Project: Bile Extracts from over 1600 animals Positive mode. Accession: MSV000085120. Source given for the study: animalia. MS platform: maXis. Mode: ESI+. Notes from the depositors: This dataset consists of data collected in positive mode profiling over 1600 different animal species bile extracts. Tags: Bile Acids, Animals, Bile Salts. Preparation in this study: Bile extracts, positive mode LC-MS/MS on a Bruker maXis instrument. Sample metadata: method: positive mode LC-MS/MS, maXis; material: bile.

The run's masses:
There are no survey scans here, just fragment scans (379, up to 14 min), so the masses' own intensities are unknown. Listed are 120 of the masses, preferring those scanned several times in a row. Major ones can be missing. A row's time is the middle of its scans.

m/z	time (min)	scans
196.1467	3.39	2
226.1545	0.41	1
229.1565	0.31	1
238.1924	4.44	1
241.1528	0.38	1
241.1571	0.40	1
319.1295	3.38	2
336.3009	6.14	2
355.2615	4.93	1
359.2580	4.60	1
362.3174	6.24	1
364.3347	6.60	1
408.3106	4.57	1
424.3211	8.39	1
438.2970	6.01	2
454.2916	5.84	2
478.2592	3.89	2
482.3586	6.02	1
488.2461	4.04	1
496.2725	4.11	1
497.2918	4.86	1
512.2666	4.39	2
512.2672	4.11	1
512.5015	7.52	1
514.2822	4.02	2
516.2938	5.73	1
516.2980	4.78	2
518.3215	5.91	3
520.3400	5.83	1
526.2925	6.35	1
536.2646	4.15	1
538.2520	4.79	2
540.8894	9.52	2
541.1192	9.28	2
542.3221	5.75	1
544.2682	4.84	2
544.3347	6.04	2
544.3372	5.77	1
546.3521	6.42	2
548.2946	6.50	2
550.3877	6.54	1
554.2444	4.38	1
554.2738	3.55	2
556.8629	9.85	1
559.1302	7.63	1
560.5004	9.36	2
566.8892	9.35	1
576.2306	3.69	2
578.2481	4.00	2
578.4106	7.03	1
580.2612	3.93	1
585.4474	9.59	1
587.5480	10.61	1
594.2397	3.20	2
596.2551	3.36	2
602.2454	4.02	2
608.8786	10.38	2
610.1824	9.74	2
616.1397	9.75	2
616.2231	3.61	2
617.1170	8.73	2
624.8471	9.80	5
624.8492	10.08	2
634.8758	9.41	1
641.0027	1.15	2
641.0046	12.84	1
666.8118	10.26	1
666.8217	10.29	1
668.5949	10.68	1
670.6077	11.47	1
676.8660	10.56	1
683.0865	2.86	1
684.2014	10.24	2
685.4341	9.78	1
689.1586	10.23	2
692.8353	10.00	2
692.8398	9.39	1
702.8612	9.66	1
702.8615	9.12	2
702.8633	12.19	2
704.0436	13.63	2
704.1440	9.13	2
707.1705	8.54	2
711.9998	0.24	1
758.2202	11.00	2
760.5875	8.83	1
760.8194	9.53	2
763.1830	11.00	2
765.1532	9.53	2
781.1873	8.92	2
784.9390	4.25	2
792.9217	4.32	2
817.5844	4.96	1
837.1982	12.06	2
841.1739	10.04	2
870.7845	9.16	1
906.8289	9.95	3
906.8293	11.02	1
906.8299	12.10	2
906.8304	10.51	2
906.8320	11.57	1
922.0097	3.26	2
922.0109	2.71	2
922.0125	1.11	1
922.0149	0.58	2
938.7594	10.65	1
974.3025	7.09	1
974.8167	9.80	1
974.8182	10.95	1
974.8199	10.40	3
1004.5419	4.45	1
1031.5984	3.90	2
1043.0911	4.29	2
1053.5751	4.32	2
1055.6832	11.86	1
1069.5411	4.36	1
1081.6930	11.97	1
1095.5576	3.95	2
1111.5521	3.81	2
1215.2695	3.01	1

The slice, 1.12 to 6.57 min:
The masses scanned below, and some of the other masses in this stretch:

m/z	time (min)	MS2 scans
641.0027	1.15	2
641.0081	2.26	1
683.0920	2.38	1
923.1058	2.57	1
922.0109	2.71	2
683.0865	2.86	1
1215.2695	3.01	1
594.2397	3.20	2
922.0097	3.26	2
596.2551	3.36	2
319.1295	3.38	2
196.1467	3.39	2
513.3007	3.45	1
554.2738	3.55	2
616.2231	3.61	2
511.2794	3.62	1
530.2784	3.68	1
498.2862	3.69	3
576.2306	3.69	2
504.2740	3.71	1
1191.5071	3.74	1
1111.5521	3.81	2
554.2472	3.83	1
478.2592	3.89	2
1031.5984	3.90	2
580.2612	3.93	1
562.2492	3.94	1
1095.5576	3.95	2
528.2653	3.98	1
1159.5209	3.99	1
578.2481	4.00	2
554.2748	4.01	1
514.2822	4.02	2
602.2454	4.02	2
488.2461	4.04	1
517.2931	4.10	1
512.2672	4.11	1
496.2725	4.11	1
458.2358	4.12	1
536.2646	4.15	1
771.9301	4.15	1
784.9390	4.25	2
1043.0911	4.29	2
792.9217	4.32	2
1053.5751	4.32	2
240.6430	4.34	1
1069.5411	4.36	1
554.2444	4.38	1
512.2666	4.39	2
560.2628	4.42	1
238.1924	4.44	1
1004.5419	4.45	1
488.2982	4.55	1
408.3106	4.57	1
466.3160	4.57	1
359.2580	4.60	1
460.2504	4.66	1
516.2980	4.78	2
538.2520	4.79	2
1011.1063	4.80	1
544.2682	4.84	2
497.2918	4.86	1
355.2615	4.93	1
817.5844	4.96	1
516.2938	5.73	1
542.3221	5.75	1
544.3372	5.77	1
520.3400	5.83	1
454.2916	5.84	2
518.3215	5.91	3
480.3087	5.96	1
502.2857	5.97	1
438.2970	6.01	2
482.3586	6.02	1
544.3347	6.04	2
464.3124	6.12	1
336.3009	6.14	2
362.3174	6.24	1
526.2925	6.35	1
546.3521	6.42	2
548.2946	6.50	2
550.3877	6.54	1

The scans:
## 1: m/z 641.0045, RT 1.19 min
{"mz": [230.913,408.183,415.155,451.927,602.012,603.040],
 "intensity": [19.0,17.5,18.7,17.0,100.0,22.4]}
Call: Formula only (level 4): C20H18BrF3N8O6, [M+K]+.

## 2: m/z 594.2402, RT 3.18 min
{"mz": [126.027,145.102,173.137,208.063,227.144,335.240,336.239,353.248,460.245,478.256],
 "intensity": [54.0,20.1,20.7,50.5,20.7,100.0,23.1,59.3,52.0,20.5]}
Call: Composition C26H44NO10S2+; not identified further. (p = 0.92). Class: Steroids and steroid derivatives. A better scan would help confirm this.
Fragment ions: 145.102 = C11H13+; 173.137 = C10H21S+; 208.063 = C7H14NO4S+

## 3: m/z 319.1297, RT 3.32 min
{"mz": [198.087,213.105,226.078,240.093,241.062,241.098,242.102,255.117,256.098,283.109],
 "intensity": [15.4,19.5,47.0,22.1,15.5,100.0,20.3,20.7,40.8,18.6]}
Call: Likely formula C16H18N2O5 ([M+H]+, ion C16H19N2O5+). (p = 0.91).
Fragment ions: 241.062 = C13H9N2O3+; 241.098 = C14H13N2O2+; 256.098 = C15H14NO3+; 283.109 = C16H15N2O3+
Candidates for C16H18N2O5 [M+H]+, with the chance of each: C=CC1=C(C)C(O)(C=C2NC(=O)C(CCC(=O)O)=C2C)NC1=O (0.09); C=CC1=C(C)C(=O)NC1(O)C=C1NC(=O)C(CCC(=O)O)=C1C (0.08); C=CC1=C(C)C(=O)NC1=CC1(O)NC(=O)C(CCC(=O)O)=C1C (0.05); other (0.78)

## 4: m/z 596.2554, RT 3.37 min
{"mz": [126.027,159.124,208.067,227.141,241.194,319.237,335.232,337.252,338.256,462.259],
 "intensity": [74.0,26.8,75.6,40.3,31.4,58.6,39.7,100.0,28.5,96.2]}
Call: Tentatively 3-Sulfocholyltaurine, CC(CCC(=O)NCCS(=O)(=O)O)C1CCC2C3C(O)CC4CC(OS(=O)(=O)O)CCC4(C)C3CC(O)C12C or a related isomer (C26H45NO10S2, [M+H]+). (p = 0.51). Class: Steroids and steroid derivatives.
Fragment ions: 227.141 = C16H19O+; 241.194 = C18H25+
Candidates for C26H45NO10S2 [M+H]+, with the chance of each: 3-Sulfocholyltaurine, CC(CCC(=O)NCCS(=O)(=O)O)C1CCC2C3C(O)CC4CC(OS(=O)(=O)O)CCC4(C)C3CC(O)C12C (0.30); CC(CCC(=O)NCCS(=O)(=O)O)C1CCC2C3C(OS(=O)(=O)O)CC4CC(O)CCC4(C)C3CC(O)C12C (0.06); CC(CCC(=O)NCCS(=O)(=O)O)C1CCC2C3C(O)CC4CC(O)CCC4(C)C3CC(OS(=O)(=O)O)C12C (in silico) (0.03); other (0.61)

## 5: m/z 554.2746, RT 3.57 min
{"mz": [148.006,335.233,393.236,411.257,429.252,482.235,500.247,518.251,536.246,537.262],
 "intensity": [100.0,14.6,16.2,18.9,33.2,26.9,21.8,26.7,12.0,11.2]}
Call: Likely formula C26H45NO8S ([M+Na]+, ion C26H45NNaO8S+). (p = 0.94). Class: Steroids and steroid derivatives.
Fragment ions: 148.006 = C4H6NO3S+

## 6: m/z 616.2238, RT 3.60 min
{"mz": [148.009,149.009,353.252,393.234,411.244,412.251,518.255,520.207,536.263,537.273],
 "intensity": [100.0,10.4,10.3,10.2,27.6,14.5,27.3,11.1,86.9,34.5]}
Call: Tentative composition C26H43NNaO10S2+. (p = 0.56). Class: Steroids and steroid derivatives.
Fragment ions: 518.255 = C26H41NNaO6S+; 520.207 = C23H38NO8S2+; 536.263 = C26H43NNaO7S+

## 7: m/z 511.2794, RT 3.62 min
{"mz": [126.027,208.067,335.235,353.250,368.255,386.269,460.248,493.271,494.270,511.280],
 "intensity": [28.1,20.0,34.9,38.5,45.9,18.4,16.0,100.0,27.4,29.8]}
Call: Tentative composition C29H39N2O6+. (p = 0.60).
Fragment ions: 353.250 = C24H33O2+; 386.269 = C24H36NO3+; 493.271 = C29H37N2O5+; 511.280 = C29H39N2O6+ precursor
Candidates for C29H38N2O6 [M+H]+, with the chance of each: Maltophilin, CCC1CC2CC3C4CC=CC(=O)NCCC(O)C5NC(=O)C(=C(O)C=CC4CC(=O)C3C2C1C)C5=O (0.20); other (0.80)

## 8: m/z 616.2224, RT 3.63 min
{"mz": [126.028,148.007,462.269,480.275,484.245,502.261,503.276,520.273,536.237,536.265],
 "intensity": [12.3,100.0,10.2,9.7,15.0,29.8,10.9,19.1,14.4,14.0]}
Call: Tentative composition C26H43NNaO10S2+. Another ion of the same compound would help confirm this. (p = 0.51).
Fragment ions: 148.007 = C4H6NO3S+; 520.273 = C26H43NNaO6S+; 536.237 = C24H42NO8S2+; 536.265 = C26H43NNaO7S+

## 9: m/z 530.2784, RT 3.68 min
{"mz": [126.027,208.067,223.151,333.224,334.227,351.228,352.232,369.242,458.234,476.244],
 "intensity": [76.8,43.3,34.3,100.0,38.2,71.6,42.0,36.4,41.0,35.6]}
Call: Likely formula C26H43NO8S ([M+H]+, ion C26H44NO8S+). (p = 0.93). Class: Steroids and steroid derivatives.
Fragment ions: 223.151 = C14H23S+; 351.228 = C24H31O2+; 369.242 = C24H33O3+; 458.234 = C26H36NO4S+; 476.244 = C26H38NO5S+
Candidates for C26H43NO8S [M+H]+, with the chance of each: CC(C=CC(=O)NCCS(=O)(=O)O)C1CCC2C3C(O)C(O)C4CC(O)CCC4(C)C3CC(O)C12C (0.10); other (0.90)

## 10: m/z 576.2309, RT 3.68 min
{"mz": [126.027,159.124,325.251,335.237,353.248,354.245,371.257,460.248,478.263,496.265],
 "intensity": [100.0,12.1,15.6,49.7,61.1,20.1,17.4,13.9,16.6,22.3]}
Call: Tentative composition C26H42NO9S2+. (p = 0.77). Class: Steroids and steroid derivatives. A better scan would help confirm this.
Fragment ions: 325.251 = C23H33O+; 478.263 = C26H40NO5S+

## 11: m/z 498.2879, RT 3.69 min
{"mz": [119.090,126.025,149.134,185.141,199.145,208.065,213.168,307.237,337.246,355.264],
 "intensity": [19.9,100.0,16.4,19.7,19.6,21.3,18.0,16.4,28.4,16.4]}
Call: Likely formula C26H43NO6S ([M+H]+, ion C26H44NO6S+). (p = 0.73). Class: Steroids and steroid derivatives.
Fragment ions: 208.065 = C7H14NO4S+; 213.168 = C13H25S+

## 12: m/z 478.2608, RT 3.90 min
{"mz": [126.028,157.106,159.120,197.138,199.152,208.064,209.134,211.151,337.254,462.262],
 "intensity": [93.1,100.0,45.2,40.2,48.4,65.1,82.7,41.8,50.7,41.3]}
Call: Tentative composition C26H40NO5S+. A better scan would help confirm this. (p = 0.88).
Fragment ions: 157.106 = C9H17S+; 159.120 = C9H19S+; 199.152 = C12H23S+; 208.064 = C7H14NO4S+; 209.134 = C13H21S+; 211.151 = C13H23S+

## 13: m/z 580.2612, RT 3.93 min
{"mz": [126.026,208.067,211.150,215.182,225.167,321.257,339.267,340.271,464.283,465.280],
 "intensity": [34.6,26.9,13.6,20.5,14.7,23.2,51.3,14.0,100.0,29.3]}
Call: [M+H]+ of C26H45NO9S2; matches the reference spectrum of CC(CCC(=O)NCCS(=O)(=O)O)C1CCC2C3CCC4CC(OS(=O)(=O)O)CCC4(C)C3CC(O)C12C. Alternative with the same formula: CC(CCC(=O)NCCS(=O)(=O)O)C1CCC2C3C(O)CC4CC(OS(=O)(=O)O)CCC4(C)C3CCC12C.
Fragment ions: 211.150 = C13H23S+; 215.182 = C13H27S+; 225.167 = C14H25S+; 339.267 = C24H35O+; 465.280 = C26H41O7+

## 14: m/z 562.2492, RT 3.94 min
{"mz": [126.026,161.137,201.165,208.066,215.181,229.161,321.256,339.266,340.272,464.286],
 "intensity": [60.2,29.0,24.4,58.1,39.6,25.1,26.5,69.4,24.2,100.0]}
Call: Appears at about the same time as scan 13, and the two masses fit one molecule, C26H45NO9S2, as [M+H]+ there and [M+H-H2O]+ here. The ion is then C26H44NO8S2+.
Fragment ions: 161.137 = C9H21S+; 229.161 = C13H25OS+; 321.256 = C24H33+; 339.266 = C24H35O+; 464.286 = C26H42NO4S+

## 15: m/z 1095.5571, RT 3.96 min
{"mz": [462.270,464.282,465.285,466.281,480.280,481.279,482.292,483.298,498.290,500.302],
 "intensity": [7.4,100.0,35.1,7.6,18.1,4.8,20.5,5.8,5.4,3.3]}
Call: Tentative composition C53H88N2NaO16S2+. Another ion of the same compound would help confirm this. (p = 0.72)

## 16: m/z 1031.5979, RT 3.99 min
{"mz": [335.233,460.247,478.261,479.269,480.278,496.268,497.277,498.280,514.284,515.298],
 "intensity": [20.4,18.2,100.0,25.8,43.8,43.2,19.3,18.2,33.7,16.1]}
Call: Tentative composition C52H91N2O14S2+. A better scan would help confirm this. (p = 0.78)

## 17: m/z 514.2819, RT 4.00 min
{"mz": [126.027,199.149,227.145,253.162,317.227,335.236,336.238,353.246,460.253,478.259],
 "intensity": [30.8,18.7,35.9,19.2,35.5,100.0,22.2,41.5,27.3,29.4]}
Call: Composition C26H44NO7S+; not identified further. (p = 1.00). Class: Steroids and steroid derivatives.
Fragment ions: 335.236 = C24H31O+; 353.246 = C24H33O2+; 460.253 = C26H38NO4S+; 478.259 = C26H40NO5S+

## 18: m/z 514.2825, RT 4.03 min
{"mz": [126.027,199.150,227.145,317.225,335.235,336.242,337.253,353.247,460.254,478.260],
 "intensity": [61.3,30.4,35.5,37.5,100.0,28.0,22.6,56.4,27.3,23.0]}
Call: Likely formula C26H43NO7S ([M+H]+, ion C26H44NO7S+). (p = 0.76). Class: Steroids and steroid derivatives.
Fragment ions: 199.150 = C12H23S+; 317.225 = C24H29+; 335.235 = C24H31O+; 460.254 = C26H38NO4S+; 478.260 = C26H40NO5S+
Candidates for C26H43NO7S [M+H]+, with the chance of each: 7-oxo-taurodeoxycholate, CC(CCC(=O)NCCS(=O)(=O)O)C1CCC2C3C(=O)CC4CC(O)CCC4(C)C3CC(O)C12C (0.11); CC(CCC(=O)NCCS(=O)(=O)O)C1CCC2C3C(=O)C(O)C4CC(O)CCC4(C)C3CCC12C (in silico) (0.06); other (0.83)

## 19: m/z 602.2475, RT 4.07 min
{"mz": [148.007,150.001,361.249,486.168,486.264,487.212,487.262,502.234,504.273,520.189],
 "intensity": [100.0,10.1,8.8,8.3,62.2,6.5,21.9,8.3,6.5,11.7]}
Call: taurodeoxycholic acid 3-sulfate, CC(CCC(=O)NCCS(=O)(=O)O)C1CCC2C3CCC4CC(OS(=O)(=O)O)CCC4(C)C3CC(O)C12C or a close isomer (C26H45NO9S2, [M+Na]+). (p = 0.93). Class: Steroids and steroid derivatives.
Fragment ions: 148.007 = C4H6NO3S+; 504.273 = C26H43NNaO5S+
Candidates for C26H45NO9S2 [M+Na]+, with the chance of each: taurodeoxycholic acid 3-sulfate, CC(CCC(=O)NCCS(=O)(=O)O)C1CCC2C3CCC4CC(OS(=O)(=O)O)CCC4(C)C3CC(O)C12C (0.33); Taurochenodeoxycholic acid 3-sulfate, CC(CCC(=O)NCCS(=O)(=O)O)C1CCC2C3C(O)CC4CC(OS(=O)(=O)O)CCC4(C)C3CCC12C (0.08); Taurochenodeoxycholic acid 7-sulfate, CC(CCC(=O)NCCS(=O)(=O)O)C1CCC2C3C(OS(=O)(=O)O)CC4CC(O)CCC4(C)C3CCC12C (0.05); other (0.54)

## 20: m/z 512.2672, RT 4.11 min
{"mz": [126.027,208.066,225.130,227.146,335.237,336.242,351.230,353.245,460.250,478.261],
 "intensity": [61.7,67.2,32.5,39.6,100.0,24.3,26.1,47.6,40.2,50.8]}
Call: Composition C26H42NO7S+; not identified further. (p = 0.96). Class: Steroids and steroid derivatives.
Fragment ions: 225.130 = C13H21OS+; 227.146 = C13H23OS+; 351.230 = C24H31O2+; 353.245 = C24H33O2+

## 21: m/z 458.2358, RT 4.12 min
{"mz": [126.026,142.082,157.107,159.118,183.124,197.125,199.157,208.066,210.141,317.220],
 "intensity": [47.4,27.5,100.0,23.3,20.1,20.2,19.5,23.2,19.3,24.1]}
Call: Mass differences fit C2H8NO4P to 317.220.

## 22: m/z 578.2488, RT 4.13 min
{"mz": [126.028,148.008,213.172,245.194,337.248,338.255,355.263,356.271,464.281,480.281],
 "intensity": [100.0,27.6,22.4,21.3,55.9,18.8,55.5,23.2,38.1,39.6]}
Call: Tentative composition C26H44NO9S2+. A better scan would help confirm this. (p = 0.60).
Fragment ions: 245.194 = C14H29OS+; 338.255 = C16H36NO6+; 464.281 = C22H42NO9+; 480.281 = C26H42NO5S+

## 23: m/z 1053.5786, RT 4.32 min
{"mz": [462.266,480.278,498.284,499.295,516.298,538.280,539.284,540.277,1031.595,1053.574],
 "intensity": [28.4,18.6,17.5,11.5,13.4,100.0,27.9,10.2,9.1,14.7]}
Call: Composition C52H90N2NaO14S2+; not identified further. Much of the strong signal is not assigned to this ion.

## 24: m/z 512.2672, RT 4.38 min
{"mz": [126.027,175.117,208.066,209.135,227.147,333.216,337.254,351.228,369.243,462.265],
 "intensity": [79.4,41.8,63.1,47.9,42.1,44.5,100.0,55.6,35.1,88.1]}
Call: Composition C26H42NO7S+; not identified further. (p = 0.95). Class: Steroids and steroid derivatives.
Fragment ions: 175.117 = C9H19OS+; 209.135 = C13H21S+; 227.147 = C13H23OS+; 351.228 = C24H31O2+

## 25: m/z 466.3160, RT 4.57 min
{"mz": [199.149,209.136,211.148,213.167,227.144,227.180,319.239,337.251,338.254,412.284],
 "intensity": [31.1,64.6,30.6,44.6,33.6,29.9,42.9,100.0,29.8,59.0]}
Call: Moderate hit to glycocholic acid, CC(CCC(=O)NCC(=O)O)C1CCC2C3C(O)CC4CC(O)CCC4(C)C3CC(O)C12C; C26H43NO6 as [M+H]+. The formula is firmer than the structure. The spectrum does not separate it from glycohyocholic acid (CC(CCC(=O)NCC(=O)O)C1CCC2C3C(O)C(O)C4CC(O)CCC4(C)C3CCC12C). Compound class: Steroids and steroid derivatives.
Fragment ions: 199.149 = C15H19+; 209.136 = C9H21O5+; 211.148 = C16H19+; 227.144 = C16H19O+; 319.239 = C24H31+; 337.251 = C24H33O+; 412.284 = C26H38NO3+

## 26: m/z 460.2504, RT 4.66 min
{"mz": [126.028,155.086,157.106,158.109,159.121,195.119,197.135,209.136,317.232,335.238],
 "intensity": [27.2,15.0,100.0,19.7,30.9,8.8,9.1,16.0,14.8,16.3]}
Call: Tentative composition C26H38NO4S+. Another ion of the same compound would help confirm this. (p = 0.69).
Fragment ions: 155.086 = C12H11+; 157.106 = C9H17S+; 159.121 = C9H19S+; 195.119 = C12H19S+; 197.135 = C12H21S+; 209.136 = C13H21S+; 317.232 = C21H33S+

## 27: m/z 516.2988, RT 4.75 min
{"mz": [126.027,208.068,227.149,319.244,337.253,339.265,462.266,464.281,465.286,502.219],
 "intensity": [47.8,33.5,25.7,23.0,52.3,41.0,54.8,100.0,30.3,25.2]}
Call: Composition C26H46NO7S+; not identified further. (p = 0.98). Class: Steroids and steroid derivatives.
Fragment ions: 339.265 = C24H35O+; 462.266 = C26H40NO4S+

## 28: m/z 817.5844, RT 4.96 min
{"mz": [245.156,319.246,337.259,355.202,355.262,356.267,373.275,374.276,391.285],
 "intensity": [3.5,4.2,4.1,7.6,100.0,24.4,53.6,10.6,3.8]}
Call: Composition C48H81O10+; not identified further. (p = 1.00). Class: Steroids and steroid derivatives.
Fragment ions: 319.246 = C17H35O5+; 337.259 = C17H37O6+; 355.202 = C26H27O+; 355.262 = C24H35O2+; 373.275 = C24H37O3+

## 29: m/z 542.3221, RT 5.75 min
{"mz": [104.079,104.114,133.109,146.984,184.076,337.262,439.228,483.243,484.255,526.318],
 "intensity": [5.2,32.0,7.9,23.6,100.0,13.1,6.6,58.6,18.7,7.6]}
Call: Composition C26H50NNaO7P+; not identified further. (p = 0.97). Class: Glycerophospholipids.
Fragment ions: 146.984 = C4H4O4P+; 184.076 = C12H10NO+; 483.243 = C23H41NaO7P+

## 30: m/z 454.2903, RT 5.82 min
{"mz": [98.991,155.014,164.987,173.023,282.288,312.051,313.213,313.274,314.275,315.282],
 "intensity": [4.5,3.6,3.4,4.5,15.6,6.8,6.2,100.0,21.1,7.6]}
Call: Fragments are those of a lysophosphatidylethanolamine. Mass fits LPE 16:0, C21H44NO7P, as [M+H]+.
Fragment ions: 313.213 = C14H34O5P+; 313.274 = C19H37O3+

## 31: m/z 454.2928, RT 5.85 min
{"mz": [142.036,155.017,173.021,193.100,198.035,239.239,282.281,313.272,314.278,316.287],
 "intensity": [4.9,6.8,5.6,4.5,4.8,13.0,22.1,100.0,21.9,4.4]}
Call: Fragments are those of a lysophosphatidylethanolamine. Mass fits LPE 16:0, C21H44NO7P, as [M+H]+. The spectrum gives chain length, not branching or attachment site.
Fragment ions: 173.021 = C3H10O6P+; 282.281 = C18H36NO+; 313.272 = C19H37O3+; 316.287 = C18H38NO3+

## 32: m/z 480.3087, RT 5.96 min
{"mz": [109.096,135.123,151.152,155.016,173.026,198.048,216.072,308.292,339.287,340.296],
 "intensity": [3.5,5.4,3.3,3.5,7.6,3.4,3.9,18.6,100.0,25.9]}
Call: LPE 18:1, C23H46NO7P, [M+H]+; lysophosphatidylethanolamine by its class-specific fragments.
Fragment ions: 308.292 = C20H38NO+; 339.287 = C21H39O3+

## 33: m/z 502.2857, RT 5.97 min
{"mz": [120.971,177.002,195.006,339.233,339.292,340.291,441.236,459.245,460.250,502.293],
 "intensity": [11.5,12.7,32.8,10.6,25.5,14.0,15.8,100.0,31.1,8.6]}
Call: Likely formula C23H46NO7P ([M+Na]+, ion C23H46NNaO7P+). (p = 0.93). Class: Glycerophospholipids.
Fragment ions: 441.236 = C21H39NaO6P+; 459.245 = C21H41NaO7P+; 502.293 = C23H46NNaO7P+ precursor

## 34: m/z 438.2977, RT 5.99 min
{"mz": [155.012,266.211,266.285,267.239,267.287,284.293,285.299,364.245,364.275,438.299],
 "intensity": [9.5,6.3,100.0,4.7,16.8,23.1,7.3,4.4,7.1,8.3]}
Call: Likely formula C21H44NO6P ([M+H]+, ion C21H45NO6P+). (p = 0.94). Class: Glycerophospholipids.
Fragment ions: 266.285 = C18H36N+; 284.293 = C18H38NO+; 438.299 = C21H45NO6P+ precursor

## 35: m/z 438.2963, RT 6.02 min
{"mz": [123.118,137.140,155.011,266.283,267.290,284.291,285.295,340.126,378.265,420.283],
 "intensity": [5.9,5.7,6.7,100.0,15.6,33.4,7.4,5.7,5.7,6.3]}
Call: Likely formula C21H44NO6P ([M+H]+, ion C21H45NO6P+). (p = 0.96). Class: Glycerophospholipids.
Fragment ions: 155.011 = C3H8O5P+; 266.283 = C18H36N+; 420.283 = C21H43NO5P+

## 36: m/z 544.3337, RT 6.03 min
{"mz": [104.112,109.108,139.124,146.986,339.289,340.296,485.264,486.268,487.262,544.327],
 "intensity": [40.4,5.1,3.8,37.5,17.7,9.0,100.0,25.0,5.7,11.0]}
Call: Likely formula C26H52NO7P ([M+Na]+, ion C26H52NNaO7P+). (p = 0.97). Class: Glycerophospholipids.
Fragment ions: 485.264 = C23H43NaO7P+

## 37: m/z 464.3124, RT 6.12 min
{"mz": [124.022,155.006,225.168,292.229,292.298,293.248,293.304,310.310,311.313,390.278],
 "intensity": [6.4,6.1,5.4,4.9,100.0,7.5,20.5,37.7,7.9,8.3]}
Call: Likely formula C23H46NO6P ([M+H]+, ion C23H47NO6P+). (p = 0.96). Class: Glycerophospholipids.
Fragment ions: 292.298 = C20H38N+; 293.248 = C19H33O2+; 310.310 = C20H40NO+; 390.278 = C20H41NO4P+
Candidates for C23H46NO6P [M+H]+, with the chance of each: CCCCCC=CCC=CCCCCCCCCNCCOP(=O)(O)OCC(O)CO (in silico) (0.14); other (0.86)

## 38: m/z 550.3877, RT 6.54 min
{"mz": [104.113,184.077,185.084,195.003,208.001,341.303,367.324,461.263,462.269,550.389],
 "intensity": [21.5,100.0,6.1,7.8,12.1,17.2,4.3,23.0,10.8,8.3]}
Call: [M+H]+ of LPC 20:1, C28H56NO7P. (p = 0.91).
Fragment ions: 184.077 = C12H10NO+; 341.303 = C21H41O3+; 550.389 = C28H57NO7P+ precursor

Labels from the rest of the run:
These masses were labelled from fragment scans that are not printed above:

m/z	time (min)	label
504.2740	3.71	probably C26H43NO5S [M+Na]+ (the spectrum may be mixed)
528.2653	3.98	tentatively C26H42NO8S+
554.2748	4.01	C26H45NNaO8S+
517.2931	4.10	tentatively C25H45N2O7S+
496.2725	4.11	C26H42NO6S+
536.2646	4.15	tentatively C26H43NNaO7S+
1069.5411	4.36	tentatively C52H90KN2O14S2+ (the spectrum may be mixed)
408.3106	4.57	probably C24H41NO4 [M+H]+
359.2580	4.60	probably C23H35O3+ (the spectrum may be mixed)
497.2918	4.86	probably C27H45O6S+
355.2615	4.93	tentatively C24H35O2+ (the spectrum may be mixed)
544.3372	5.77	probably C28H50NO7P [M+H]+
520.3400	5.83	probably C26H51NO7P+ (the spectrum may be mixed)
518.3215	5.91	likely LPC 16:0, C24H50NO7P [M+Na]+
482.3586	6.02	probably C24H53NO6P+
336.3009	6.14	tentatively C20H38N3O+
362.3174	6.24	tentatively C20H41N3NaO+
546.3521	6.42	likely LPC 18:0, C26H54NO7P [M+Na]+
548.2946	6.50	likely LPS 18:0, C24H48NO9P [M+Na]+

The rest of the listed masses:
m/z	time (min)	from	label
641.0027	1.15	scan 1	probably C20H18BrF3N8O6 [M+K]+
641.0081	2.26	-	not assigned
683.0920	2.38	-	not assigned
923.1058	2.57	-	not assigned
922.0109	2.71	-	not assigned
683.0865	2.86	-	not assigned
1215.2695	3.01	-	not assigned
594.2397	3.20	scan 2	probably C26H44NO10S2+
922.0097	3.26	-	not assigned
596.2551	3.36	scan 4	tentatively 3-Sulfocholyltaurine or an isomer, C26H45NO10S2 [M+H]+
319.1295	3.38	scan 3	probably C16H18N2O5 [M+H]+
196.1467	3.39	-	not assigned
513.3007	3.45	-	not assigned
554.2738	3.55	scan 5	probably C26H45NO8S [M+Na]+
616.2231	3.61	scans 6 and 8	tentatively C26H43NNaO10S2+
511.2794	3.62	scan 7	tentatively C29H39N2O6+
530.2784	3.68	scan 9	probably C26H43NO8S [M+H]+
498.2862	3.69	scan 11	probably C26H43NO6S [M+H]+
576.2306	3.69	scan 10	tentatively C26H42NO9S2+
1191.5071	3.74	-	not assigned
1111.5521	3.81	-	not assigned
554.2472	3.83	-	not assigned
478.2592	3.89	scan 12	tentatively C26H40NO5S+
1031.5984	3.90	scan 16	tentatively C52H91N2O14S2+
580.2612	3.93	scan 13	putatively CC(CCC(=O)NCCS(=O)(=O)O)C1CCC2C3CCC4CC(OS(=O)(=O)O)CCC4(C)C3CC(O)C12C or an isomer, C26H45NO9S2 [M+H]+
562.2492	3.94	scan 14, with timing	probably [M+H-H2O]+ of the molecule that gives 580.2612 (C26H45NO9S2)
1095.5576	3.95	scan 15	tentatively C53H88N2NaO16S2+
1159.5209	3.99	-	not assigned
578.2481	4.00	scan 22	tentatively C26H44NO9S2+
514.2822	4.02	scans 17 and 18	probably C26H43NO7S [M+H]+
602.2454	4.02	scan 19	taurodeoxycholic acid 3-sulfate or an isomer, C26H45NO9S2 [M+Na]+
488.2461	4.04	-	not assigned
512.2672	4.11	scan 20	C26H42NO7S+
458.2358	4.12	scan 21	not assigned
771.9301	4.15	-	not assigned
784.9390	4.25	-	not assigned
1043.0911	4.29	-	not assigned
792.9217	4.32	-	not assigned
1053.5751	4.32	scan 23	probably C52H90N2NaO14S2+ (the spectrum may be mixed)
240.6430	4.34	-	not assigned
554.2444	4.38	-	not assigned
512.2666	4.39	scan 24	C26H42NO7S+
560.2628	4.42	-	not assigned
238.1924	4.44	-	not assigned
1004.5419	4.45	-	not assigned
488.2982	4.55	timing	probably [M+Na]+ of the molecule that gives 466.3160 (tentatively glycocholic acid or an isomer)
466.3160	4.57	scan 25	tentatively glycocholic acid or an isomer, C26H43NO6 [M+H]+
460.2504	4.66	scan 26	tentatively C26H38NO4S+
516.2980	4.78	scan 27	C26H46NO7S+
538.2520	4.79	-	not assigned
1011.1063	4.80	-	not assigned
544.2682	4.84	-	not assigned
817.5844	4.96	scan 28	C48H81O10+
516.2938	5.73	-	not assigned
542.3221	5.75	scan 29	C26H50NNaO7P+
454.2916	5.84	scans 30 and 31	LPE 16:0, C21H44NO7P [M+H]+
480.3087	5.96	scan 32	LPE 18:1, C23H46NO7P [M+H]+
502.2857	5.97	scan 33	probably C23H46NO7P [M+Na]+
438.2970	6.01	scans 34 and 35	probably C21H44NO6P [M+H]+
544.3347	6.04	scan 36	probably C26H52NO7P [M+Na]+
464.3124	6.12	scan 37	probably C23H46NO6P [M+H]+
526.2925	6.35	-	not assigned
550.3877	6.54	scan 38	LPC 20:1, C28H56NO7P [M+H]+

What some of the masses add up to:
- At 3.93 min, 2 masses probably come from one molecule, putatively CC(CCC(=O)NCCS(=O)(=O)O)C1CCC2C3CCC4CC(OS(=O)(=O)O)CCC4(C)C3CC(O)C12C or an isomer (C26H45NO9S2): 580.2612 [M+H]+ and 562.2492 [M+H-H2O]+.
- At 4.57 min, 2 masses probably come from one molecule, tentatively glycocholic acid or an isomer (C26H43NO6): 466.3160 [M+H]+ and 488.2982 [M+Na]+.